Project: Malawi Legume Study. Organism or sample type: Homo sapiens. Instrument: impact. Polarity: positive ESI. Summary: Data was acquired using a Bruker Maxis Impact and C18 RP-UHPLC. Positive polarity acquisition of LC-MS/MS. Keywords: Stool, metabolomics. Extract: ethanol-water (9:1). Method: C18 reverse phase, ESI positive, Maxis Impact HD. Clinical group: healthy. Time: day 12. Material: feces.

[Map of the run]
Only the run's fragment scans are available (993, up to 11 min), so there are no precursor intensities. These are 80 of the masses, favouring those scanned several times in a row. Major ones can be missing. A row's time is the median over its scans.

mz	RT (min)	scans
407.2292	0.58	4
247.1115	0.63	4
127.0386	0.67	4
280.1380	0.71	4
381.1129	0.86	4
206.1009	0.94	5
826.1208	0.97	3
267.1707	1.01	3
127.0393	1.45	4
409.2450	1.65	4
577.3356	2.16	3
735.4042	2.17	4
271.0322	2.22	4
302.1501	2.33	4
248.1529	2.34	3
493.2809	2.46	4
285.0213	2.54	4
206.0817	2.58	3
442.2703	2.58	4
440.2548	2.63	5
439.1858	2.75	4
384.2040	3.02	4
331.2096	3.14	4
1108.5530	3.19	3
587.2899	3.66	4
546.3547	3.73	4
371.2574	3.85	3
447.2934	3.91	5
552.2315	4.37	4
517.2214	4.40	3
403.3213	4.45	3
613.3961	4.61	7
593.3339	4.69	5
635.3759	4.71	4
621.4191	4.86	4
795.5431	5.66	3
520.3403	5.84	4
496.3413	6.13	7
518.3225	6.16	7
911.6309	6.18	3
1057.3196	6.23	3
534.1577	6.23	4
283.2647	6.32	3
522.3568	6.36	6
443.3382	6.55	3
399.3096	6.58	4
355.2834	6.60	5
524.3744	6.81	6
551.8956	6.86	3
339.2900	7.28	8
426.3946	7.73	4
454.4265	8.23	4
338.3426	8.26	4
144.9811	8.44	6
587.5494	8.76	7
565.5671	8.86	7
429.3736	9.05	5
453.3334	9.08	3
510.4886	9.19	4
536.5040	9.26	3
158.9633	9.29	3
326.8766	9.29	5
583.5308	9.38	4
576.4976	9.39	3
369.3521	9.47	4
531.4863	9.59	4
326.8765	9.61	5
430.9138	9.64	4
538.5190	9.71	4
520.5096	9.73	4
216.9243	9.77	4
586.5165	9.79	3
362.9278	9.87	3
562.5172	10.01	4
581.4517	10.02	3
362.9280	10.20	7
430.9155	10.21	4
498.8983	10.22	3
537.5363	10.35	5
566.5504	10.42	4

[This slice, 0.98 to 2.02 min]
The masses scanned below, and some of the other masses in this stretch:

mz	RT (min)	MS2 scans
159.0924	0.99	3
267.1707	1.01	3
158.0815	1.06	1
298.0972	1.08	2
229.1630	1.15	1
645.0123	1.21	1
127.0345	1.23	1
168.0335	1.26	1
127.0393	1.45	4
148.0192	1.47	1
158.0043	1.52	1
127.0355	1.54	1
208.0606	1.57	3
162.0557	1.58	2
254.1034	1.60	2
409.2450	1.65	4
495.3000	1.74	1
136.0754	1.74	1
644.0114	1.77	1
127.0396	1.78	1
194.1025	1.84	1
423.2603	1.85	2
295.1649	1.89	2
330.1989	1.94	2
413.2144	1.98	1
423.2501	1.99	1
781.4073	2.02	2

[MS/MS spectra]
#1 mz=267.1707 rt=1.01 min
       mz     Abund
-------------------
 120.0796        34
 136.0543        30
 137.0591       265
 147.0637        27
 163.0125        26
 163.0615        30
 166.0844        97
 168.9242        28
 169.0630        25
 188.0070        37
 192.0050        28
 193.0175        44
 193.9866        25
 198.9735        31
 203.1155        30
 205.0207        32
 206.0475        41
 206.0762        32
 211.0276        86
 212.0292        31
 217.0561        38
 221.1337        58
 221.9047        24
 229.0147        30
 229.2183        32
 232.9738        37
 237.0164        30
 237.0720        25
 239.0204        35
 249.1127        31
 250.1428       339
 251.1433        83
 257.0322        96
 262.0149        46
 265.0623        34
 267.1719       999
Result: Likely formula C14H22N2O3 ([M+H]+, ion C14H23N2O3+).

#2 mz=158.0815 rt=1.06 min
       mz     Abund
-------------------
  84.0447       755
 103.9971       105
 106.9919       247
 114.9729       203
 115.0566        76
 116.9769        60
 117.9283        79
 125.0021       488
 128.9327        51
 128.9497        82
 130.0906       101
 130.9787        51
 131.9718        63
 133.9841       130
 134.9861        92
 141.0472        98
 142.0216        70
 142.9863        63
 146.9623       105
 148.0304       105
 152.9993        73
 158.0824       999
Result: Likely formula C7H11NO3 ([M+H]+, ion C7H12NO3+).

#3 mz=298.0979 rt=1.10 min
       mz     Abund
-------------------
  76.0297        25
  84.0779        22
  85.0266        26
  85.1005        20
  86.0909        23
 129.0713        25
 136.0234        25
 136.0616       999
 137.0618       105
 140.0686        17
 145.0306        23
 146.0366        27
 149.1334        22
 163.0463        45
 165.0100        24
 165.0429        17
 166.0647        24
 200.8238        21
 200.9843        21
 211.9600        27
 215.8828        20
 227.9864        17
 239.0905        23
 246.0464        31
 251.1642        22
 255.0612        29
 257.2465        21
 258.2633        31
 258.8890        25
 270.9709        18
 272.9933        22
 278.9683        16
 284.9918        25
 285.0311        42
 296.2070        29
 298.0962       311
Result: Tentatively 5'-methylthioadenosine, CSCC1OC(n2cnc3c(N)ncnc32)C(O)C1O (C11H15N5O3S, [M+H]+). Confidence 0.69.
Ranked candidates for C11H15N5O3S [M+H]+: 5'-methylthioadenosine, CSCC1OC(n2cnc3c(N)ncnc32)C(O)C1O: 69%; not listed: 31%
Peak assignments: 298.0962 C11H16N5O3S+ precursor; 136.0616 C5H6N5+

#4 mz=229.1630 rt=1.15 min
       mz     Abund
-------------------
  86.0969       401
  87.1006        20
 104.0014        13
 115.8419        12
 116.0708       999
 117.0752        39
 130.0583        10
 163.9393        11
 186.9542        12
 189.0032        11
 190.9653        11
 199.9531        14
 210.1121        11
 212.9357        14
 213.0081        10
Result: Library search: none. No formula scored well. Fragments with one fitting formula: 86.0969 C5H12N+.

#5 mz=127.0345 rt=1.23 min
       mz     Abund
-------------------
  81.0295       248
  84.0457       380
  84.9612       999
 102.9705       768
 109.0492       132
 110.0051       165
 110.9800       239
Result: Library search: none. No formula scored well. Precursor loses CH2O2 to 81.0295.

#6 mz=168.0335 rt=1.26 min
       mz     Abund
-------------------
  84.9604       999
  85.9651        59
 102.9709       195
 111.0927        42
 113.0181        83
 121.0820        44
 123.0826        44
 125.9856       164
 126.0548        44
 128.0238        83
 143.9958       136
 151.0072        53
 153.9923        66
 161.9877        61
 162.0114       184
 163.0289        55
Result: Reads as inorganic or metal-containing ion. Confidence 0.80.

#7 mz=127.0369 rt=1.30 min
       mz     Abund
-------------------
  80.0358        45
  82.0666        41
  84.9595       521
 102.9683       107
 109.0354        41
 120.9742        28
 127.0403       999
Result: Reads as inorganic or metal-containing ion. Confidence 0.80.

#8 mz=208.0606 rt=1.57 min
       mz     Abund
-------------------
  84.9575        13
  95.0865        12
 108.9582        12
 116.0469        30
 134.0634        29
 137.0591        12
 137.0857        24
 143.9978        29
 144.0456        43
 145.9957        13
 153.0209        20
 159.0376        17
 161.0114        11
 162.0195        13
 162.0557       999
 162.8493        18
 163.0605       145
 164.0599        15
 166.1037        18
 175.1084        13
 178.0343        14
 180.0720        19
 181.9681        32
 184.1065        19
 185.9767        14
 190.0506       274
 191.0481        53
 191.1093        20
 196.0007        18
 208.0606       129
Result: Likely formula C10H9NO4 ([M+H]+, ion C10H10NO4+). A better scan would help confirm this. Confidence 0.90.
Peak assignments: 208.0606 C10H10NO4+ precursor; 190.0506 C10H8NO3+; 162.0557 C9H8NO2+; 144.0456 C9H6NO+

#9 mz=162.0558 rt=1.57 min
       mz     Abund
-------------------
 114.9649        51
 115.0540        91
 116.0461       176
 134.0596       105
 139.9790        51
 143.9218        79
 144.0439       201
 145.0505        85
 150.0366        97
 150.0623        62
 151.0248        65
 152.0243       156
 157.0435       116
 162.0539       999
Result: Ion formula C9H8NO2+; adduct and structure open. Possibly formed in the source.

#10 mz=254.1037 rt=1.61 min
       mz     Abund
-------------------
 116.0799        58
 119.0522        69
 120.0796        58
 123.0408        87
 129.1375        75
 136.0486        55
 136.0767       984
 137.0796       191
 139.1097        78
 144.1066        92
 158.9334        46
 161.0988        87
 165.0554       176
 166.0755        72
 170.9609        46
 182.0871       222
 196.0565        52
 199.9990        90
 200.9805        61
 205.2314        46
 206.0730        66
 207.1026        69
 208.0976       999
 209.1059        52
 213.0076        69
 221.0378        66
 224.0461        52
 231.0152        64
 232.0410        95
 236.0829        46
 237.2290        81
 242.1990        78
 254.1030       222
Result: [M+H]+ of C12H15NO5; a weak lead is N-Lactoyl-tyrosine (N-Lac-Tyr), CC(O)C(=O)NC(Cc1ccc(O)cc1)C(=O)O or something close to it. A better scan would help confirm this. Confidence 0.68.
Ranked candidates for C12H15NO5 [M+H]+: N-Lactoyl-tyrosine (N-Lac-Tyr), CC(O)C(=O)NC(Cc1ccc(O)cc1)C(=O)O: 36%; COCC(=O)NC(Cc1ccc(O)cc1)C(=O)O: 10%; not listed: 54%
Peak assignments: 254.1030 C12H16NO5+ precursor; 208.0976 C11H14NO3+; 165.0554 C9H9O3+; 136.0767 C8H10NO+; 120.0796 C8H10N+

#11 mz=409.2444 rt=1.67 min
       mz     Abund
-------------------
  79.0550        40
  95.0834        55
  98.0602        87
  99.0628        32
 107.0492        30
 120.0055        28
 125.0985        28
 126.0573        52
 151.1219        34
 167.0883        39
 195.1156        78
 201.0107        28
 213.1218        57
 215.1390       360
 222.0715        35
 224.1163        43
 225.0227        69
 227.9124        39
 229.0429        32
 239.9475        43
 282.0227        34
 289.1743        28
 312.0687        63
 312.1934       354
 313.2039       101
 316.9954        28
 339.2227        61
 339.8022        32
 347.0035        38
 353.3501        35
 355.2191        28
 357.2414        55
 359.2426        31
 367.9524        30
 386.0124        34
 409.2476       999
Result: Likely formula C20H32N4O5 ([M+H]+, ion C20H33N4O5+). Confidence 0.93. Class: Polypeptides. A better scan would help confirm this.
Ranked candidates for C20H32N4O5 [M+H]+: CC(C)C(NC(=O)C1CCCN1C(=O)C1CCCN1C(=O)C1CCCN1)C(=O)O (in silico): 21%; not listed: 79%
Peak assignments: 409.2476 C20H33N4O5+ precursor; 313.2039 C18H25N4O+; 289.1743 C13H25N2O5+; 215.1390 C10H19N2O3+; 213.1218 C10H17N2O3+; 195.1156 C15H15+; 151.1219 C9H15N2+; 107.0492 C7H7O+; 98.0602 C5H8NO+; 79.0550 C6H7+

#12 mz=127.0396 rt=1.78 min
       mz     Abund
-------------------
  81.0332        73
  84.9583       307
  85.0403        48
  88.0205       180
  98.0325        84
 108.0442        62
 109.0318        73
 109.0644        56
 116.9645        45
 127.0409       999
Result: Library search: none. No formula scored well. Precursor loses CH2O2 to 81.0332. Fragments with one fitting formula: 85.0403 C3H5N2O+.

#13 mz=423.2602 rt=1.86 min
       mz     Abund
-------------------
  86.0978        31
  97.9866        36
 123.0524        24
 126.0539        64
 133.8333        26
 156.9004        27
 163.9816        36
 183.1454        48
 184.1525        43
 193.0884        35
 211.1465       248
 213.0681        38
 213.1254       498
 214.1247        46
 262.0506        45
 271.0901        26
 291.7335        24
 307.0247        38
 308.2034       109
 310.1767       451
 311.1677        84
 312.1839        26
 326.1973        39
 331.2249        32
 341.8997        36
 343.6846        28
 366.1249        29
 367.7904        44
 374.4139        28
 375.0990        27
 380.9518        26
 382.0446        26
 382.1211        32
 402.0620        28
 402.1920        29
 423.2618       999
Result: Likely formula C21H34N4O5 ([M+H]+, ion C21H35N4O5+). Confidence 0.80.
Ranked candidates for C21H34N4O5 [M+H]+: CCC(C)C(N)C(=O)N1CCCC1C(=O)N1CCCC1C(=O)N1CCCC1C(=O)O (in silico): 11%; CC(C)CC(N)C(=O)N1CCCC1C(=O)N1CCCC1C(=O)N1CCCC1C(=O)O (in silico): 4%; not listed: 85%
Peak assignments: 423.2618 C21H35N4O5+ precursor; 331.2249 C16H31N2O5+; 326.1973 C17H28NO5+; 310.1767 C15H24N3O4+; 97.9866 C3NO3+; 86.0978 C5H12N+

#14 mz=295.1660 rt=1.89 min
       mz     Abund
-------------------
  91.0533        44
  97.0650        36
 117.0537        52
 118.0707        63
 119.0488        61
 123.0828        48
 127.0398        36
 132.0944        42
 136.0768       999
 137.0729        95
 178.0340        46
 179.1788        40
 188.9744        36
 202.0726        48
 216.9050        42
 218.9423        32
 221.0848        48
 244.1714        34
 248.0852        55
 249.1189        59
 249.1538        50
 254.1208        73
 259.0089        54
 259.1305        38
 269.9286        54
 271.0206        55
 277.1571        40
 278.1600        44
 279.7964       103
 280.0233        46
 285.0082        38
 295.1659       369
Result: [M+H]+ of C15H22N2O4; a weak lead is H-Tyr-Leu-OH, CC(C)CC(NC(=O)C(N)Cc1ccc(O)cc1)C(=O)O or something close to it. Confidence 0.56.
Peak assignments: 295.1659 C15H23N2O4+ precursor; 136.0768 C8H10NO+; 119.0488 C8H7O+; 117.0537 C5H9O3+; 91.0533 C7H7+

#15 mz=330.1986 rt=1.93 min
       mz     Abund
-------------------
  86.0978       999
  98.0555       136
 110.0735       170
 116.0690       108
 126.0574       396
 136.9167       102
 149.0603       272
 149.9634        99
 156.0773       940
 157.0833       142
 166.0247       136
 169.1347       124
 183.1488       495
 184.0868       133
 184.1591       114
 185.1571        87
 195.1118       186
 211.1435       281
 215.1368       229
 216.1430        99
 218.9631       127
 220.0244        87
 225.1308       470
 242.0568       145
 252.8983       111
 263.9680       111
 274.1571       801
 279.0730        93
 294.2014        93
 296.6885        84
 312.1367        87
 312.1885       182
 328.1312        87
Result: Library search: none. No formula scored well. Precursor loses H2O to 312.1885. Fragments with one fitting formula: 169.1347 C9H17N2O+, 86.0978 C5H12N+.

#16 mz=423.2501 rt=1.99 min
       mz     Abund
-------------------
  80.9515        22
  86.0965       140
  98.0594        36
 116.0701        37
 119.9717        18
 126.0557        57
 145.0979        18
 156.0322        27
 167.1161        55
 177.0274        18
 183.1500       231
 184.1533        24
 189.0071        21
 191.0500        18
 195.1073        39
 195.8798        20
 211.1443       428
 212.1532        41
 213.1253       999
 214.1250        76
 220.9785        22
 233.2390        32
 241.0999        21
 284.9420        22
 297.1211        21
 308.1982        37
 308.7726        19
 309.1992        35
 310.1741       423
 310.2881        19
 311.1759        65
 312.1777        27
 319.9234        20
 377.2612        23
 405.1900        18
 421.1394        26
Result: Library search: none. No formula scored well. Fragments with one fitting formula: 126.0557 C6H8NO2+, 86.0965 C5H12N+.

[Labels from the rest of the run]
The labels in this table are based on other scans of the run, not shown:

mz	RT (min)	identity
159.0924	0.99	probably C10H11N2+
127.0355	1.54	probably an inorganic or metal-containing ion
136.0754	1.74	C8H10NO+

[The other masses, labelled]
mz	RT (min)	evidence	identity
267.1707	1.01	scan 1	probably C14H22N2O3 [M+H]+
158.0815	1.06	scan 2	probably C7H11NO3 [M+H]+
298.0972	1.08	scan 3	tentatively 5'-methylthioadenosine, C11H15N5O3S [M+H]+
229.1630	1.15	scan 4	unlabelled
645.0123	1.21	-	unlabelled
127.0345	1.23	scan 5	unlabelled
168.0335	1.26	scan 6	probably an inorganic or metal-containing ion
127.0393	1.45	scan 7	probably an inorganic or metal-containing ion
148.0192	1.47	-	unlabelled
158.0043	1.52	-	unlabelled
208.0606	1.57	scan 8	probably C10H9NO4 [M+H]+
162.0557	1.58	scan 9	probably C9H8NO2+
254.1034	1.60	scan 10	tentatively N-Lactoyl-tyrosine (N-Lac-Tyr) or an isomer, C12H15NO5 [M+H]+
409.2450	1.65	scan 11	probably C20H32N4O5 [M+H]+
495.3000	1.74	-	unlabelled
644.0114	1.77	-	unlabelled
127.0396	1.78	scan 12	unlabelled
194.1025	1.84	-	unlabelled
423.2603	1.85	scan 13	probably C21H34N4O5 [M+H]+
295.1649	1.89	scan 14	tentatively H-Tyr-Leu-OH or an isomer, C15H22N2O4 [M+H]+
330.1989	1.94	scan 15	unlabelled
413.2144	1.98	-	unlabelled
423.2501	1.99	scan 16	unlabelled
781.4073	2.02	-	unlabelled